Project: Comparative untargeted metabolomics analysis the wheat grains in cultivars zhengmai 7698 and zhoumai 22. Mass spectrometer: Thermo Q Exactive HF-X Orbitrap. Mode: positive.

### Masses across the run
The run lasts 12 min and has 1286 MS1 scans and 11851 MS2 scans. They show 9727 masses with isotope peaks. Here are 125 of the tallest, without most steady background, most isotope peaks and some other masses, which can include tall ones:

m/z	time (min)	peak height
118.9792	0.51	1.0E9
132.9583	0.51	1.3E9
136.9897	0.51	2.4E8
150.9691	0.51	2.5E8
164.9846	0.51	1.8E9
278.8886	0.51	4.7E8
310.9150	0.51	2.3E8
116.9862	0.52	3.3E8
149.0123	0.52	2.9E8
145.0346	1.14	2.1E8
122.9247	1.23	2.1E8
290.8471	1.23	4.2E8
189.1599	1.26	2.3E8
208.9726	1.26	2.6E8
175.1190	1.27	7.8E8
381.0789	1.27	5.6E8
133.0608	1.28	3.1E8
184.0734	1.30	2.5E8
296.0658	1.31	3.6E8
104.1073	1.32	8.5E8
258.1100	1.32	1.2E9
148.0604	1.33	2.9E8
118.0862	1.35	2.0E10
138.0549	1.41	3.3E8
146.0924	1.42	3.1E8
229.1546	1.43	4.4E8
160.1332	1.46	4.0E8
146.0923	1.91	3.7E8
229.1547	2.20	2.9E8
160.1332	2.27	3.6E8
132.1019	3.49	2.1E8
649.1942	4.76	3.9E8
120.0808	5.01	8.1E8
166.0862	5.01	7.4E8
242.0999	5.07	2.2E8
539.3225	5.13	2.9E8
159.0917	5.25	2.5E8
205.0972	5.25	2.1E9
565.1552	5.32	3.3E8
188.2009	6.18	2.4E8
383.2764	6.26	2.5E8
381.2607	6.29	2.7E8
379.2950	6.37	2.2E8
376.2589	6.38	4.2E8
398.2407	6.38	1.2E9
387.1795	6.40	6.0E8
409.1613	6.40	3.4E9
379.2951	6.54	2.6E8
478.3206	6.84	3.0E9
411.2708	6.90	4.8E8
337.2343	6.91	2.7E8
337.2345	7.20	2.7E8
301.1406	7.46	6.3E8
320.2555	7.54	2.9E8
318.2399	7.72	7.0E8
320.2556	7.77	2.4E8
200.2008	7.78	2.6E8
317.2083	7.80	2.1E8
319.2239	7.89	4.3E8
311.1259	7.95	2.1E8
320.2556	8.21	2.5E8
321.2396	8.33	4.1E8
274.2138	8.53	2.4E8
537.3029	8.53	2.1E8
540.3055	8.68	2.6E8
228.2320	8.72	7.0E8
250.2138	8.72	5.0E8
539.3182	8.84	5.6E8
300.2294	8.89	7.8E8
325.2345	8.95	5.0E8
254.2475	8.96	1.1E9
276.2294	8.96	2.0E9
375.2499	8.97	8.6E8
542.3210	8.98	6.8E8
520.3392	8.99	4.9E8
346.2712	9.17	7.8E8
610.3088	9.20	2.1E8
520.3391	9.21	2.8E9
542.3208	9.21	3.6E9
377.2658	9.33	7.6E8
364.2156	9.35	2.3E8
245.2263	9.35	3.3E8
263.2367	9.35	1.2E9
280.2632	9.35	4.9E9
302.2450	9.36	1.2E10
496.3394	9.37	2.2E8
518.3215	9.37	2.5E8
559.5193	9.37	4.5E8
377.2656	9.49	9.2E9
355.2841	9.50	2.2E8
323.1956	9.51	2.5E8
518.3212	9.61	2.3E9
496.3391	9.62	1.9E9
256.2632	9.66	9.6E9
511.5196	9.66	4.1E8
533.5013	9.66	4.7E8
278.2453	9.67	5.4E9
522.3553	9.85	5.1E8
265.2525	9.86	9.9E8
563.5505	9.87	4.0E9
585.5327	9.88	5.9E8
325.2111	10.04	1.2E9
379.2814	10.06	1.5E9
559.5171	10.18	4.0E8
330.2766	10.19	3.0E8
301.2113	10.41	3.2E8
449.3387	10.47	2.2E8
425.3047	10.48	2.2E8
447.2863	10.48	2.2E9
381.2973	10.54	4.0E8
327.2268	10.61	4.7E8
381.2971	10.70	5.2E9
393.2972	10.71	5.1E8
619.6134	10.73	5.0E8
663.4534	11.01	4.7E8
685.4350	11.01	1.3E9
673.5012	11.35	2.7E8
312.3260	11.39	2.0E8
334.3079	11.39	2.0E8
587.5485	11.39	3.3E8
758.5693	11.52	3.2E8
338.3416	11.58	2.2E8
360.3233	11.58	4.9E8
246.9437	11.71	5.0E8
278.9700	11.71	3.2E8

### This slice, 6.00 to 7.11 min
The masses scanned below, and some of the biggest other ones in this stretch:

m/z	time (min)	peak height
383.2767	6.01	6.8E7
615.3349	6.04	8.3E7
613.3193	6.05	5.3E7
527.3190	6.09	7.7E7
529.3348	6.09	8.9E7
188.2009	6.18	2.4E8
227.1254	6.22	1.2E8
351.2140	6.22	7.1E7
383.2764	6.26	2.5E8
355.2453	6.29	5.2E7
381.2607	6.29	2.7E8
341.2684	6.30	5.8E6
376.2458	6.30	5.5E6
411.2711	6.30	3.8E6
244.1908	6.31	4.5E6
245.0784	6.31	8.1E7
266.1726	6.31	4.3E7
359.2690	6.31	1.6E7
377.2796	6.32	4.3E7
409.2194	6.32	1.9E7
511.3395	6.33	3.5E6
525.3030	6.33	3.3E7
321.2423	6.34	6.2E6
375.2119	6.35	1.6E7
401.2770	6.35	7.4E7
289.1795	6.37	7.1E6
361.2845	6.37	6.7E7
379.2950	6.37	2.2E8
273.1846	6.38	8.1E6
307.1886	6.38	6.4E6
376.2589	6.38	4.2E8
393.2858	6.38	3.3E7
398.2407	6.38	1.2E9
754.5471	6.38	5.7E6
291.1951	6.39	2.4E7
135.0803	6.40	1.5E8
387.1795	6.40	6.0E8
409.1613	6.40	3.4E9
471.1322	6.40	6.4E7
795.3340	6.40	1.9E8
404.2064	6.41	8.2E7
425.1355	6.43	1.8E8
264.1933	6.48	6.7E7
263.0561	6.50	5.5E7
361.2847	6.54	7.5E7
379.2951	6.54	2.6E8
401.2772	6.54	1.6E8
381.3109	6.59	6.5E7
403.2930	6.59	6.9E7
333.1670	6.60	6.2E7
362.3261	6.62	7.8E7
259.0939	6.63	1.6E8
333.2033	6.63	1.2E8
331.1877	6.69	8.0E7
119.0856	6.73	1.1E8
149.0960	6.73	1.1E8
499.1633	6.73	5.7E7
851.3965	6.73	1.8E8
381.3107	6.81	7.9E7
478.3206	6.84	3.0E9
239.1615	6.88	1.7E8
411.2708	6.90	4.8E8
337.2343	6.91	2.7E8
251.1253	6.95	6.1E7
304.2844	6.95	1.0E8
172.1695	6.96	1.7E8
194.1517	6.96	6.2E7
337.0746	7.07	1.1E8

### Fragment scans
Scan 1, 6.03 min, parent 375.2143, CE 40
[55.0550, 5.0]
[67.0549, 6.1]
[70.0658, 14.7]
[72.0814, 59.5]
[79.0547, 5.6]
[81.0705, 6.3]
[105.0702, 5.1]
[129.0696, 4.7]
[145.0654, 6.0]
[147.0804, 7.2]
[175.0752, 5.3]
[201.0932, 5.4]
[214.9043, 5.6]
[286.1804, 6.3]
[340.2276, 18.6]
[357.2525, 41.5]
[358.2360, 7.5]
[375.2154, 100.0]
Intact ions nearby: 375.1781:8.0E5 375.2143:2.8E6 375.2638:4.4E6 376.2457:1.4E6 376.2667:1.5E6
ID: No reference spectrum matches. No formula scored well. Low-mass fragments fit 129.0696 C10H9+, 105.0702 C8H9+, 81.0705 C6H9+, 79.0547 C6H7+, 72.0814 C4H10N+, 70.0658 C4H8N+, 67.0549 C5H7+. The spectrum may be mixed.

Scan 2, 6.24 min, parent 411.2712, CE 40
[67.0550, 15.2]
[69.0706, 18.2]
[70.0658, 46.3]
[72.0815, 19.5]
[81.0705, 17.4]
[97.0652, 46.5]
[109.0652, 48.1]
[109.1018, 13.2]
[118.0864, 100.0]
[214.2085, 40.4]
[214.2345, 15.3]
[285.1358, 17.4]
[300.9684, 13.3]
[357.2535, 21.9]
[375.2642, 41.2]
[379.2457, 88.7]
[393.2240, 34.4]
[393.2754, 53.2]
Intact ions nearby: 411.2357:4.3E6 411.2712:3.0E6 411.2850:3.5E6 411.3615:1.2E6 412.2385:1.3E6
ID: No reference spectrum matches. No formula scored well. Losses from the precursor: CH4O to 379.2457. Low-mass fragments fit 118.0864 C5H12NO2+, 109.1018 C8H13+, 109.0652 C7H9O+, 97.0652 C6H9O+, 81.0705 C6H9+, 72.0815 C4H10N+, 70.0658 C4H8N+, 69.0706 C5H9+, 67.0550 C5H7+. The spectrum may be mixed.

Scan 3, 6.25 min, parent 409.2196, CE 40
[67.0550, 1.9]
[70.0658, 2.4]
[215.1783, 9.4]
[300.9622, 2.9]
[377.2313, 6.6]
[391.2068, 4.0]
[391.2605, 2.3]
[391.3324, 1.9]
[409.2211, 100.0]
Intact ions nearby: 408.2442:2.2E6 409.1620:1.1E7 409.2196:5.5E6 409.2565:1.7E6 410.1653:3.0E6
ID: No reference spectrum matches. No formula scored well. Low-mass fragments fit 70.0658 C4H8N+, 67.0550 C5H7+. The spectrum may be mixed.

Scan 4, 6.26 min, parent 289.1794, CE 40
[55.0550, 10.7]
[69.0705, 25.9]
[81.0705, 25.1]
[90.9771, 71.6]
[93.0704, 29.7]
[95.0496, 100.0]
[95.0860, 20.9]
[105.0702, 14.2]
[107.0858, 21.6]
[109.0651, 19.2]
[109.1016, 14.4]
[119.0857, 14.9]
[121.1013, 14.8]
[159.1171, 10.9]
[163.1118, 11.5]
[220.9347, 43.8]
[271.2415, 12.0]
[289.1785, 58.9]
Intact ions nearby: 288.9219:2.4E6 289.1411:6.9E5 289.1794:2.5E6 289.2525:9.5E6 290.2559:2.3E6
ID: Best ion formula, uncertain: C18H25O3+. Estimated probability 0.88. The spectrum may be mixed.
Assigned peaks: 55.0550: C4H7+; 69.0705: C5H9+; 81.0705: C6H9+; 93.0704: C7H9+; 95.0496: C6H7O+; 95.0860: C7H11+; 105.0702: C8H9+; 107.0858: C8H11+; 109.0651: C7H9O+; 109.1016: C8H13+; 119.0857: C9H11+; 121.1013: C9H13+; 159.1171: C12H15+; 163.1118: C11H15O+; 289.1785: C18H25O3+ (precursor)
Candidates for C18H24O3 [M+H]+, with the chance of each: Estriol, CC12CCC3c4ccc(O)cc4CCC3C1CC(O)C2O 0.24; Hynapene B, CC1=C(C=CC=CC(=O)O)C2C(C)CC(C)CC2CC1=O 0.05; not listed 0.71

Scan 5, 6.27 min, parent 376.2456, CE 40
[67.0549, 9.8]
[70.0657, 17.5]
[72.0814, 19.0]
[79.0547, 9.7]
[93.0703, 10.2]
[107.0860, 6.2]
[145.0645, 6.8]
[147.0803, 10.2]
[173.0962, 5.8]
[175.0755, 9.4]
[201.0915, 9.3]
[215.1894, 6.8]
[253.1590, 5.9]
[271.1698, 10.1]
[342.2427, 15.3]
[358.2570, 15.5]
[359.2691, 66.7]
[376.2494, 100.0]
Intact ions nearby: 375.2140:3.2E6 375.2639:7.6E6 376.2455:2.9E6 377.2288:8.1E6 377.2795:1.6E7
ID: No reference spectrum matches. No formula scored well. Low-mass fragments fit 107.0860 C8H11+, 93.0703 C7H9+, 79.0547 C6H7+, 72.0814 C4H10N+, 70.0657 C4H8N+, 67.0549 C5H7+.

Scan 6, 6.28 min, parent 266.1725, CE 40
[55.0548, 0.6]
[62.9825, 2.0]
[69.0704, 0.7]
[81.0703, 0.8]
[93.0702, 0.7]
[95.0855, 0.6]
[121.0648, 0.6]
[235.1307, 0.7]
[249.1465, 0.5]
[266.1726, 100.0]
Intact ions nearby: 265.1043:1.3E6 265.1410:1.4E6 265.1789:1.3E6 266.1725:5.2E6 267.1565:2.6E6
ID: Ion C13H25NNaO3+, likely [M+Na]+ of C13H25NO3; structure open. Estimated probability 0.92. Likely class: Fatty Acyls. This ion alone may not settle the call.
Assigned peaks: 55.0548: C4H7+; 69.0704: C5H9+; 81.0703: C6H9+; 93.0702: C7H9+; 95.0855: C7H11+; 121.0648: C8H9O+; 235.1307: C12H20NaO3+ (CH5N lost); 249.1465: C13H22NaO3+ (NH3 lost); 266.1726: C13H25NNaO3+ (precursor)

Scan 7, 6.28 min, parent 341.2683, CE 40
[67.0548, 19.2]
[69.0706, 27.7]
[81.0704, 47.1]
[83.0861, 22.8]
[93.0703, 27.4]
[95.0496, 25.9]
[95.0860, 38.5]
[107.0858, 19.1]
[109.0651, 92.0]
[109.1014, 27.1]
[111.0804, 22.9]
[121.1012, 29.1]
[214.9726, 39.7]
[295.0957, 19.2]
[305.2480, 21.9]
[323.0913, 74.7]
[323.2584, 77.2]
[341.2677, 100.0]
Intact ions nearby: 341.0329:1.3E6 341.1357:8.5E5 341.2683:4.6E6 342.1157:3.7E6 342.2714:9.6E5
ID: Composition C20H37O4+; not identified further. Estimated probability 1.00.
Assigned peaks: 67.0548: C5H7+; 69.0706: C5H9+; 81.0704: C6H9+; 83.0861: C6H11+; 93.0703: C7H9+; 95.0496: C6H7O+; 95.0860: C7H11+; 107.0858: C8H11+; 109.0651: C7H9O+; 109.1014: C8H13+; 111.0804: C7H11O+; 121.1012: C9H13+; 305.2480: C20H33O2+ (2 H2O lost); 323.2584: C20H35O3+ (H2O lost); 341.2677: C20H37O4+ (precursor)

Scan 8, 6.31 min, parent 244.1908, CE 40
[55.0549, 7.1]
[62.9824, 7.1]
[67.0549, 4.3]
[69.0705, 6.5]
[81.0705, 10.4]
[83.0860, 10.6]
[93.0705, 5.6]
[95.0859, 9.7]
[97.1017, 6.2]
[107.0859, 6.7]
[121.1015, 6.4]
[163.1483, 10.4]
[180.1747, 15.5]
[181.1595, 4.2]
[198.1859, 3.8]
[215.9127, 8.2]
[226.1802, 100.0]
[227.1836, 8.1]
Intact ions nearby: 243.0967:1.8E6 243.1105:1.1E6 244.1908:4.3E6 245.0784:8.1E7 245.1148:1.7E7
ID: Comes out with scan 6, and the two masses fit one molecule, C13H25NO3, as [M+Na]+ there and [M+H]+ here. That would make the ion C13H26NO3+.
Assigned peaks: 55.0549: C4H7+; 67.0549: C5H7+; 69.0705: C5H9+; 81.0705: C6H9+; 83.0860: C6H11+; 93.0705: C7H9+; 95.0859: C7H11+; 97.1017: C7H13+; 107.0859: C8H11+; 121.1015: C9H13+; 163.1483: C12H19+; 180.1747: C12H22N+ (CH2O2 + H2O lost); 181.1595: C12H21O+ (CH5NO2 lost); 226.1802: C13H24NO2+ (H2O lost)
Candidates for C13H25NO3 [M+H]+, with the chance of each: 13-amino-13-oxotridecanoic acid, NC(=O)CCCCCCCCCCCC(=O)O (in silico) 0.21; not listed 0.79

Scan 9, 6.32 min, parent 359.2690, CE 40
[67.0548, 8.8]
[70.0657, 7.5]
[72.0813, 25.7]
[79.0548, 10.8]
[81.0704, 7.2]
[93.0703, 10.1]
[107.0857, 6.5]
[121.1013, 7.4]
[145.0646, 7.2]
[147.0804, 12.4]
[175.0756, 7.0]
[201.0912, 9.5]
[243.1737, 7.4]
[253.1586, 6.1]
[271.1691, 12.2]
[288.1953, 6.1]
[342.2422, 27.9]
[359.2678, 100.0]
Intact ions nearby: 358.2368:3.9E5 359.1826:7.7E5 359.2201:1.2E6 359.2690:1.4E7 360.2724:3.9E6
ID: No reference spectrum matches. No formula scored well. Low-mass fragments fit 121.1013 C9H13+, 107.0857 C8H11+, 93.0703 C7H9+, 81.0704 C6H9+, 79.0548 C6H7+, 72.0813 C4H10N+, 70.0657 C4H8N+, 67.0548 C5H7+.

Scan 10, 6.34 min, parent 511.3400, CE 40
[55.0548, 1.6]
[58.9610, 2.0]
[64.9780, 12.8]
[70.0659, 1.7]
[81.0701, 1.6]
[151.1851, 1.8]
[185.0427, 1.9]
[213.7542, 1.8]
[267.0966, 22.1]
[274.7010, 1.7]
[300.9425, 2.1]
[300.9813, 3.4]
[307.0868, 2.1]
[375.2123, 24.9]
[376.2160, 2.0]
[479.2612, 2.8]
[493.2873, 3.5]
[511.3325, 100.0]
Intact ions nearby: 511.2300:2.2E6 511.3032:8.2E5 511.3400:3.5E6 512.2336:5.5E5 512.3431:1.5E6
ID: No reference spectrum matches. No formula scored well. Low-mass fragments fit 81.0701 C6H9+, 70.0659 C4H8N+, 55.0548 C4H7+. The spectrum may be mixed.

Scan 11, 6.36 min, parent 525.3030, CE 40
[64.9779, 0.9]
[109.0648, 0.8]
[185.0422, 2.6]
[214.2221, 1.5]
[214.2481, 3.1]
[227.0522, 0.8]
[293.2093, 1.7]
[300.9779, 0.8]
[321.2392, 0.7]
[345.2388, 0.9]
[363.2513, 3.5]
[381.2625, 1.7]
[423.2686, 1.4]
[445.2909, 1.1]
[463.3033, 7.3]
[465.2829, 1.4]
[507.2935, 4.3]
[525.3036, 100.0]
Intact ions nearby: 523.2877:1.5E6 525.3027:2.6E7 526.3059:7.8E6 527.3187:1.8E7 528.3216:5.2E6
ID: Ion C26H46NaO9+, likely [M+Na]+ of C26H46O9; structure open. Estimated probability 0.97.
Assigned peaks: 109.0648: C7H9O+; 185.0422: C6H10NaO5+; 293.2093: C16H30NaO3+; 363.2513: C20H36NaO4+; 381.2625: C20H38NaO5+; 463.3033: C25H44NaO6+ (CH2O3 lost); 465.2829: C24H42NaO7+ (C2H4O2 lost); 507.2935: C26H44NaO8+ (H2O lost); 525.3036: C26H46NaO9+ (precursor)

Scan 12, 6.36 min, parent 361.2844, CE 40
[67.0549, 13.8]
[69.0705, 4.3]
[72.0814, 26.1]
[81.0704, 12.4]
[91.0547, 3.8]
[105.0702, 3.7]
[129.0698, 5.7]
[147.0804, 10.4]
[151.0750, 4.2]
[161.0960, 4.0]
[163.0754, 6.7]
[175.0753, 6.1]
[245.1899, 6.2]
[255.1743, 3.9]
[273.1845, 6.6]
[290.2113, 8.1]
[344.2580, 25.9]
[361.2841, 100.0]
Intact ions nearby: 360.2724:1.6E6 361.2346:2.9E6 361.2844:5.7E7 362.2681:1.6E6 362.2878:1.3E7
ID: Composition C22H37N2O2+; not identified further. Estimated probability 0.99.
Assigned peaks: 67.0549: C5H7+; 69.0705: C5H9+; 72.0814: C4H10N+; 81.0704: C6H9+; 91.0547: C7H7+; 105.0702: C8H9+; 129.0698: C10H9+; 147.0804: C10H11O+; 151.0750: C9H11O2+; 161.0960: C11H13O+; 163.0754: C10H11O2+; 175.0753: C11H11O2+; 245.1899: C17H25O+; 290.2113: C18H28NO2+ (C4H9N lost); 344.2580: C22H34NO2+ (NH3 lost); 361.2841: C22H37N2O2+ (precursor)

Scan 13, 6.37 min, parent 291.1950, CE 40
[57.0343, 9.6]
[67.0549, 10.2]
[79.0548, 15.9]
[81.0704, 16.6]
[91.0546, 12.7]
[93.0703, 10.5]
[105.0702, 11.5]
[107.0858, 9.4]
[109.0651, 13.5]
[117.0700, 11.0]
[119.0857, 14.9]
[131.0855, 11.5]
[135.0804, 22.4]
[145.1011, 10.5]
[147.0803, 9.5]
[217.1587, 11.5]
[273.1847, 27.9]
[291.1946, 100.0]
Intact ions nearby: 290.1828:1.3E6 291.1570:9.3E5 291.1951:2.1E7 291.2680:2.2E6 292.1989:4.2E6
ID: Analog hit: FA 18:2;O3 | [M+H-2H2O]+ | delta -2.0157 | -H2. Ion formula C18H27O3+. The scaffold is a hypothesis.
Assigned peaks: 67.0549: C5H7+; 79.0548: C6H7+; 81.0704: C6H9+; 91.0546: C7H7+; 93.0703: C7H9+; 105.0702: C8H9+; 107.0858: C8H11+; 109.0651: C7H9O+; 117.0700: C9H9+; 119.0857: C9H11+; 131.0855: C10H11+; 135.0804: C9H11O+; 145.1011: C11H13+; 147.0803: C10H11O+; 273.1847: C18H25O2+ (H2O lost); 291.1946: C18H27O3+ (precursor)

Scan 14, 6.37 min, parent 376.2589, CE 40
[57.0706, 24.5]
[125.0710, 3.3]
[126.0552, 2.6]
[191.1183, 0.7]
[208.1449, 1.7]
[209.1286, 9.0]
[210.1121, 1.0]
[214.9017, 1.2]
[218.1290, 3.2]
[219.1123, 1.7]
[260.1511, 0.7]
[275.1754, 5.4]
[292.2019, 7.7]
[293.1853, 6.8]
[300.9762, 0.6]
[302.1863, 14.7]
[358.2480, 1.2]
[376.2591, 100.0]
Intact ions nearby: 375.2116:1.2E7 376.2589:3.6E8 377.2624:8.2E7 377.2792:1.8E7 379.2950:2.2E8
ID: Composition C21H34N3O3+; not identified further. Estimated probability 0.97. Likely class: Benzene and substituted derivatives.
Assigned peaks: 57.0706: C4H9+; 125.0710: C6H9N2O+; 126.0552: C6H8NO2+; 208.1449: C11H18N3O+; 209.1286: C11H17N2O2+; 210.1121: C11H16NO3+; 218.1290: C12H16N3O+; 275.1754: C16H23N2O2+; 292.2019: C16H26N3O2+ (C5H8O lost); 302.1863: C17H24N3O2+ (C4H10O lost); 376.2591: C21H34N3O3+ (precursor)

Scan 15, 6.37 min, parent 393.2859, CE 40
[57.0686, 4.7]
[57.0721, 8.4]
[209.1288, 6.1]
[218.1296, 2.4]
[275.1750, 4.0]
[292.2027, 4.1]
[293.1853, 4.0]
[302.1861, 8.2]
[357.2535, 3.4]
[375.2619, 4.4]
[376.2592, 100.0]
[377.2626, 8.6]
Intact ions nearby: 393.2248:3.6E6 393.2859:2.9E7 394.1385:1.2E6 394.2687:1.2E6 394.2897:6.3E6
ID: Elutes with scan 14, and together they fit one molecule, C21H33N3O3, as [M+H]+ there and [M+NH4]+ here. Tentatively CC(C)(C)C(=O)Nc1cc(NC(=O)C(C)(C)C)cc(NC(=O)C(C)(C)C)c1 (C21H33N3O3, [M+NH4]+). Estimated probability 0.65.
Assigned peaks: 209.1288: C11H17N2O2+; 292.2027: C16H26N3O2+; 376.2592: C21H34N3O3+ (NH3 lost)
Candidates for C21H33N3O3 [M+NH4]+, with the chance of each: CC(C)(C)C(=O)Nc1cc(NC(=O)C(C)(C)C)cc(NC(=O)C(C)(C)C)c1 0.65; N-[3,5-bis(2-methylbutanoylamino)phenyl]-2-methylbutanamide, CCC(C)C(=O)Nc1cc(NC(=O)C(C)CC)cc(NC(=O)C(C)CC)c1 0.05; not listed 0.30

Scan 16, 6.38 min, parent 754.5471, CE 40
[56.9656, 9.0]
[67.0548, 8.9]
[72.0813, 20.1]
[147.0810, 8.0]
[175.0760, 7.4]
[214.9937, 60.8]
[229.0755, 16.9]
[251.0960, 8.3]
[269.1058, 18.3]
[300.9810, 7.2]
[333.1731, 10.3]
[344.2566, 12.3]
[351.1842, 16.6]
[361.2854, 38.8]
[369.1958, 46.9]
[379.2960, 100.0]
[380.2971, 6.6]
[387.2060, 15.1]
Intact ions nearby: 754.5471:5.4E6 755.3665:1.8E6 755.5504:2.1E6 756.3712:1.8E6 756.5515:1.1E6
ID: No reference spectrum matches. No formula scored well. Low-mass fragments fit 72.0813 C4H10N+, 67.0548 C5H7+.

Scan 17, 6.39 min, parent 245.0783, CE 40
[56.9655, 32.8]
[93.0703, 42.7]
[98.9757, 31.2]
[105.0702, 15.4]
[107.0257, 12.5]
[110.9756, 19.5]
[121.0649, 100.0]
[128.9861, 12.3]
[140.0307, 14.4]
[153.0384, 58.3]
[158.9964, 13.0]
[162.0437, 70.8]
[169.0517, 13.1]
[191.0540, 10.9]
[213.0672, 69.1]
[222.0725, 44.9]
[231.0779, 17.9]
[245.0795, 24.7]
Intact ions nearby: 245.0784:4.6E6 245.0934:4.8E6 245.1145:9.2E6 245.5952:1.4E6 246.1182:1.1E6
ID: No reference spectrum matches. No formula scored well. Low-mass fragments fit 121.0649 C8H9O+, 105.0702 C8H9+, 93.0703 C7H9+. The spectrum may be mixed.

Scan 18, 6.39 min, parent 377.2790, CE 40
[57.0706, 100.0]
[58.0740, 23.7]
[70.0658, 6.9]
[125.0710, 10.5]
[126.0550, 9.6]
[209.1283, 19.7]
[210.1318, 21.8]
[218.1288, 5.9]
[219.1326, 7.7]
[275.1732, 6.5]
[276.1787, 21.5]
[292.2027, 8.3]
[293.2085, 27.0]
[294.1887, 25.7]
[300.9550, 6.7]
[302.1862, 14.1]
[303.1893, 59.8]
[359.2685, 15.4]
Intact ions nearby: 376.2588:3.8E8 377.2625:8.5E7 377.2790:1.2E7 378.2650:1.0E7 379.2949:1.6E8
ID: Composition C22H37N2O3+; not identified further. This ion alone may not settle the call. The spectrum may be mixed.

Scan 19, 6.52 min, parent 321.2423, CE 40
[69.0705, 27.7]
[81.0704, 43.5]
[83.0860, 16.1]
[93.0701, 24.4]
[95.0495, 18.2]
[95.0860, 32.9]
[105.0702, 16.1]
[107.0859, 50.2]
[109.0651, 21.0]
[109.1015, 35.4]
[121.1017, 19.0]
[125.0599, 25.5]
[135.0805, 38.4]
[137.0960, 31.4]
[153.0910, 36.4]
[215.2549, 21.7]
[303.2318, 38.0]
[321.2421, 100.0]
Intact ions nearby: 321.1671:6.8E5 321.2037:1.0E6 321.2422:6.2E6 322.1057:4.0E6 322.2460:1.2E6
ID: Composition C20H33O3+; not identified further. Estimated probability 1.00.
Assigned peaks: 69.0705: C5H9+; 81.0704: C6H9+; 83.0860: C6H11+; 93.0701: C7H9+; 95.0495: C6H7O+; 95.0860: C7H11+; 105.0702: C8H9+; 107.0859: C8H11+; 109.0651: C7H9O+; 109.1015: C8H13+; 121.1017: C9H13+; 125.0599: C7H9O2+; 135.0805: C9H11O+; 137.0960: C9H13O+; 153.0910: C9H13O2+; 303.2318: C20H31O2+ (H2O lost); 321.2421: C20H33O3+ (precursor)

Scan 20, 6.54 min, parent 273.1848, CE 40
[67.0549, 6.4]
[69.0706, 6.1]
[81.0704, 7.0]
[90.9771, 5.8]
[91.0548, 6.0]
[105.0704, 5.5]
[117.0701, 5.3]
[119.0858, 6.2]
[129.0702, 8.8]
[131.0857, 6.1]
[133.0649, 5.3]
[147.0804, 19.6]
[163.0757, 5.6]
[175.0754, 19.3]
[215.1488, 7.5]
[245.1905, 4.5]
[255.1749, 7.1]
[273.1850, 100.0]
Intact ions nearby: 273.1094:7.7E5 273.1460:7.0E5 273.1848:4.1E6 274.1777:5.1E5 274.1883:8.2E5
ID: Elutes with scan 13, whose fragments include this mass, so it may be a piece broken off in the ion source. Going by this scan only: Composition C18H25O2+; not identified further. Estimated probability 1.00.
Assigned peaks: 67.0549: C5H7+; 69.0706: C5H9+; 81.0704: C6H9+; 91.0548: C7H7+; 105.0704: C8H9+; 117.0701: C9H9+; 119.0858: C9H11+; 129.0702: C10H9+; 131.0857: C10H11+; 133.0649: C9H9O+; 147.0804: C10H11O+; 163.0757: C10H11O2+; 175.0754: C11H11O2+ (C7H14 lost); 245.1905: C17H25O+ (CO lost); 255.1749: C18H23O+ (H2O lost); 273.1850: C18H25O2+ (precursor)

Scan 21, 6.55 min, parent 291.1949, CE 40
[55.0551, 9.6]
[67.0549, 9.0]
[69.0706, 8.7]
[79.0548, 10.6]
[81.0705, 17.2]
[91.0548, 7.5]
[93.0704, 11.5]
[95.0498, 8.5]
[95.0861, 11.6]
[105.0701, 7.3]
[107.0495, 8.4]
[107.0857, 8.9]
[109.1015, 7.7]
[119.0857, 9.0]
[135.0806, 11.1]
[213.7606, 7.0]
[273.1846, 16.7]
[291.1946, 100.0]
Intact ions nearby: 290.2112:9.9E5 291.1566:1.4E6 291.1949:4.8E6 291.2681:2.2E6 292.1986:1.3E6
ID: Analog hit: FA 18:3;O2 | [M+H-H2O]+ | delta -2.0157 | -H2. Ion formula C18H27O3+. Treat the relationship as a lead only.
Assigned peaks: 55.0551: C4H7+; 67.0549: C5H7+; 69.0706: C5H9+; 79.0548: C6H7+; 81.0705: C6H9+; 91.0548: C7H7+; 93.0704: C7H9+; 95.0498: C6H7O+; 95.0861: C7H11+; 105.0701: C8H9+; 107.0495: C7H7O+; 107.0857: C8H11+; 109.1015: C8H13+; 119.0857: C9H11+; 135.0806: C9H11O+; 273.1846: C18H25O2+ (H2O lost); 291.1946: C18H27O3+ (precursor)

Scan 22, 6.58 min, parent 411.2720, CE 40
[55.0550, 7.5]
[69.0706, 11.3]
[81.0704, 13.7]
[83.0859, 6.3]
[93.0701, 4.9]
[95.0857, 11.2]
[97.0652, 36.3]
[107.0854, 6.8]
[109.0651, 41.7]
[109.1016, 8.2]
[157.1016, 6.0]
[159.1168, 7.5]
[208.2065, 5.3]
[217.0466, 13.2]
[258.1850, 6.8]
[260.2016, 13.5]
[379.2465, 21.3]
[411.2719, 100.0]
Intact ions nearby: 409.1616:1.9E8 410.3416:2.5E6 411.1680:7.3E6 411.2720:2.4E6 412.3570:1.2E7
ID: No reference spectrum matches. No formula scored well. Losses from the precursor: CH4O to 379.2465. Low-mass fragments fit 159.1168 C12H15+, 157.1016 C12H13+, 109.1016 C8H13+, 109.0651 C7H9O+, 107.0854 C8H11+, 97.0652 C6H9O+, 95.0857 C7H11+, 93.0701 C7H9+, 83.0859 C6H11+, 81.0704 C6H9+, 69.0706 C5H9+, 55.0550 C4H7+. The spectrum may be mixed.

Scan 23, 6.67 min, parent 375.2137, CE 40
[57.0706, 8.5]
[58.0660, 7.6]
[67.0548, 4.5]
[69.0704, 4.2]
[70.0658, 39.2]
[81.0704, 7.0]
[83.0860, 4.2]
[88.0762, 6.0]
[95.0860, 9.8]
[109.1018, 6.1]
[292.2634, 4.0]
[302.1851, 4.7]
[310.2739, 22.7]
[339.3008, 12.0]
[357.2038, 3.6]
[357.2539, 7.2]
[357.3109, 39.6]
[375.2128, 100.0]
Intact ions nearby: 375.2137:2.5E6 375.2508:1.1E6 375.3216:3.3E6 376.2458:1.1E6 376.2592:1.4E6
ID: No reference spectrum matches. No formula scored well. Low-mass fragments fit 109.1018 C8H13+, 95.0860 C7H11+, 88.0762 C4H10NO+, 83.0860 C6H11+, 81.0704 C6H9+, 70.0658 C4H8N+, 69.0704 C5H9+, 67.0548 C5H7+, 57.0706 C4H9+. The spectrum may be mixed.

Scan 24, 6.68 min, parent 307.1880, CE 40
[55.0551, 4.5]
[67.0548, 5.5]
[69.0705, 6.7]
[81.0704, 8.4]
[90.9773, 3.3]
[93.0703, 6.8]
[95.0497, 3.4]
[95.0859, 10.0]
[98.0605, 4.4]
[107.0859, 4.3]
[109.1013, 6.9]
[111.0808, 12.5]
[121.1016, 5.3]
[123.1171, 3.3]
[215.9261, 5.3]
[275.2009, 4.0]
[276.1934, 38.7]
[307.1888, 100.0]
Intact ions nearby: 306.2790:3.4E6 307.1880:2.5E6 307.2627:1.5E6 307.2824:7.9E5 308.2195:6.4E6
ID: Best ion formula, uncertain: C16H28NaO4+. This spectrum alone may not be enough to confirm it. Estimated probability 0.55. The spectrum may be mixed.
Assigned peaks: 55.0551: C4H7+; 67.0548: C5H7+; 69.0705: C5H9+; 81.0704: C6H9+; 93.0703: C7H9+; 95.0497: C6H7O+; 95.0859: C7H11+; 107.0859: C8H11+; 109.1013: C8H13+; 111.0808: C7H11O+; 121.1016: C9H13+; 123.1171: C9H15+; 307.1888: C16H28NaO4+ (precursor)

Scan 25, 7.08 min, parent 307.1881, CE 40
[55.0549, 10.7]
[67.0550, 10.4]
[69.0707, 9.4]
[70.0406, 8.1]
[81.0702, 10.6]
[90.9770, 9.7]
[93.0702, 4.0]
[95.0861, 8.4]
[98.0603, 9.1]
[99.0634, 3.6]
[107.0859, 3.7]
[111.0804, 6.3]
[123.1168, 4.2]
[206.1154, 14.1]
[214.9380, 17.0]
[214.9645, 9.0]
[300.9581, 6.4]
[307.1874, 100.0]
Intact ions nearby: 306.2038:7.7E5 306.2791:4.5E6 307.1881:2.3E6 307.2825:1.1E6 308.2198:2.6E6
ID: Best ion formula, uncertain: C16H28NaO4+. Estimated probability 0.77. The spectrum may be mixed.
Assigned peaks: 55.0549: C4H7+; 67.0550: C5H7+; 69.0707: C5H9+; 81.0702: C6H9+; 93.0702: C7H9+; 95.0861: C7H11+; 107.0859: C8H11+; 111.0804: C7H11O+; 123.1168: C9H15+; 307.1874: C16H28NaO4+ (precursor)

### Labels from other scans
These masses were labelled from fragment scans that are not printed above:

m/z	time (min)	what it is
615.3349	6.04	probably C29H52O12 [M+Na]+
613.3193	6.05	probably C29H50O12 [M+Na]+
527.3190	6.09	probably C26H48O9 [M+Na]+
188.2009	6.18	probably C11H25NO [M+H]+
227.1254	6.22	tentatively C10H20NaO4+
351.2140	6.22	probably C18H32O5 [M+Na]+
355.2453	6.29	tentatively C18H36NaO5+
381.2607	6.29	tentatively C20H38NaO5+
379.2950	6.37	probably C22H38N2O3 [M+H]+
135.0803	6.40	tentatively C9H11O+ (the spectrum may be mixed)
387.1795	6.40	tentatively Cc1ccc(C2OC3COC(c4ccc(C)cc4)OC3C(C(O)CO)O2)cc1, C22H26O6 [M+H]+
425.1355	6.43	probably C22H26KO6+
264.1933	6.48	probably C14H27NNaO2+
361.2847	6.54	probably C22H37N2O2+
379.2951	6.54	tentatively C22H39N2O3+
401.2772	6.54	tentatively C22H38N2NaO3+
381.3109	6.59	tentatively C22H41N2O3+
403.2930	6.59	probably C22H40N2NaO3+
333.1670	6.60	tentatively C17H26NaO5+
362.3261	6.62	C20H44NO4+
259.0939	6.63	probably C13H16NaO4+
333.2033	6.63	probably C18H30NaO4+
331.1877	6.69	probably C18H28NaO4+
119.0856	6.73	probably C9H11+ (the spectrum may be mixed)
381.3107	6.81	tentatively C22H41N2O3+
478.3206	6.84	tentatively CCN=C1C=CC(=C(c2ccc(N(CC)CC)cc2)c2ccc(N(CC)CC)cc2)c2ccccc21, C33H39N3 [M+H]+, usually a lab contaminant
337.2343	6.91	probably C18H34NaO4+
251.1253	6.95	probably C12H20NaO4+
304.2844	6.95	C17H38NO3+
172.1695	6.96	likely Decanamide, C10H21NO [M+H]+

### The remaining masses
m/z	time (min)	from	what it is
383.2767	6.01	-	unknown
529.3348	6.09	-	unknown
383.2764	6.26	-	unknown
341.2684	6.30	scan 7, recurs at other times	C20H37O4+ (perhaps background, or a peak's tail)
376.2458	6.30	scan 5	unknown
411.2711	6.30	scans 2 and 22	unknown
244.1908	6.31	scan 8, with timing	probably [M+H]+ of the molecule that gives 266.1726 (C13H25NO3)
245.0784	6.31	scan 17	unknown
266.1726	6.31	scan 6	probably C13H25NO3 [M+Na]+
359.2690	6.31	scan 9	unknown
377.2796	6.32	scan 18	probably C22H37N2O3+ (the spectrum may be mixed)
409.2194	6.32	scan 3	unknown
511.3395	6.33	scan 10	unknown
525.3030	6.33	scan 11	probably C26H46O9 [M+Na]+
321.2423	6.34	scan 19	C20H33O3+
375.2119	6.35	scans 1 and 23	unknown
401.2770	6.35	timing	probably [M+Na]+ of the molecule that gives 379.2950 (C22H38N2O3)
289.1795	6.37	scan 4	tentatively C18H25O3+ (the spectrum may be mixed)
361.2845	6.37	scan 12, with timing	probably [M+H-H2O]+ of the molecule that gives 379.2950 (C22H38N2O3)
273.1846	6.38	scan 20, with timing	C18H25O2+, probably an in-source fragment of the molecule that gives 291.1951 (C18H27O3+)
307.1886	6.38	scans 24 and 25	tentatively C16H28NaO4+ (the spectrum may be mixed)
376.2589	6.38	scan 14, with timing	probably [M+H]+ of the molecule that gives 393.2858 (C21H33N3O3), usually a lab contaminant
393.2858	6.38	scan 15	tentatively CC(C)(C)C(=O)Nc1cc(NC(=O)C(C)(C)C)cc(NC(=O)C(C)(C)C)c1, C21H33N3O3 [M+NH4]+, usually a lab contaminant
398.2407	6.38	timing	probably [M+Na]+ of the molecule that gives 393.2858 (C21H33N3O3), usually a lab contaminant
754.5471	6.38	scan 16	unknown
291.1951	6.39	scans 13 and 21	C18H27O3+
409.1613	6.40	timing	probably [M+Na]+ of the molecule that gives 387.1795 (C22H26O6)
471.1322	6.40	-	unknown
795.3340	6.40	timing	probably [2M+Na]+ of the molecule that gives 387.1795 (C22H26O6)
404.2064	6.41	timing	probably [M+NH4]+ of the molecule that gives 387.1795 (C22H26O6)
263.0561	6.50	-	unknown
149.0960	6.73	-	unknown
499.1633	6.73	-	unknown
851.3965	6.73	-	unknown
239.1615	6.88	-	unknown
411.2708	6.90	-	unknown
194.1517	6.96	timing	probably [M+Na]+ of the molecule that gives 172.1695 (likely Decanamide)
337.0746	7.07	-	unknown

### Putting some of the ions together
- At 6.31 min, 2 masses probably come from one molecule, C13H25NO3: 266.1726 [M+Na]+ and 244.1908 [M+H]+.
- At 6.37 min, 3 masses probably come from one molecule, C22H38N2O3: 379.2950 [M+H]+, 401.2770 [M+Na]+ and 361.2845 [M+H-H2O]+.
- At 6.38 min, 3 masses probably come from one molecule, tentatively CC(C)(C)C(=O)Nc1cc(NC(=O)C(C)(C)C)cc(NC(=O)C(C)(C)C)c1 (C21H33N3O3), usually a lab contaminant: 393.2858 [M+NH4]+, 376.2589 [M+H]+ and 398.2407 [M+Na]+.
- At 6.40 min, 4 masses probably come from one molecule, tentatively Cc1ccc(C2OC3COC(c4ccc(C)cc4)OC3C(C(O)CO)O2)cc1 (C22H26O6): 387.1795 [M+H]+, 409.1613 [M+Na]+, 404.2064 [M+NH4]+ and 795.3340 [2M+Na]+.
- At 6.96 min, 2 masses probably come from one molecule, likely Decanamide (C10H21NO): 172.1695 [M+H]+ and 194.1517 [M+Na]+.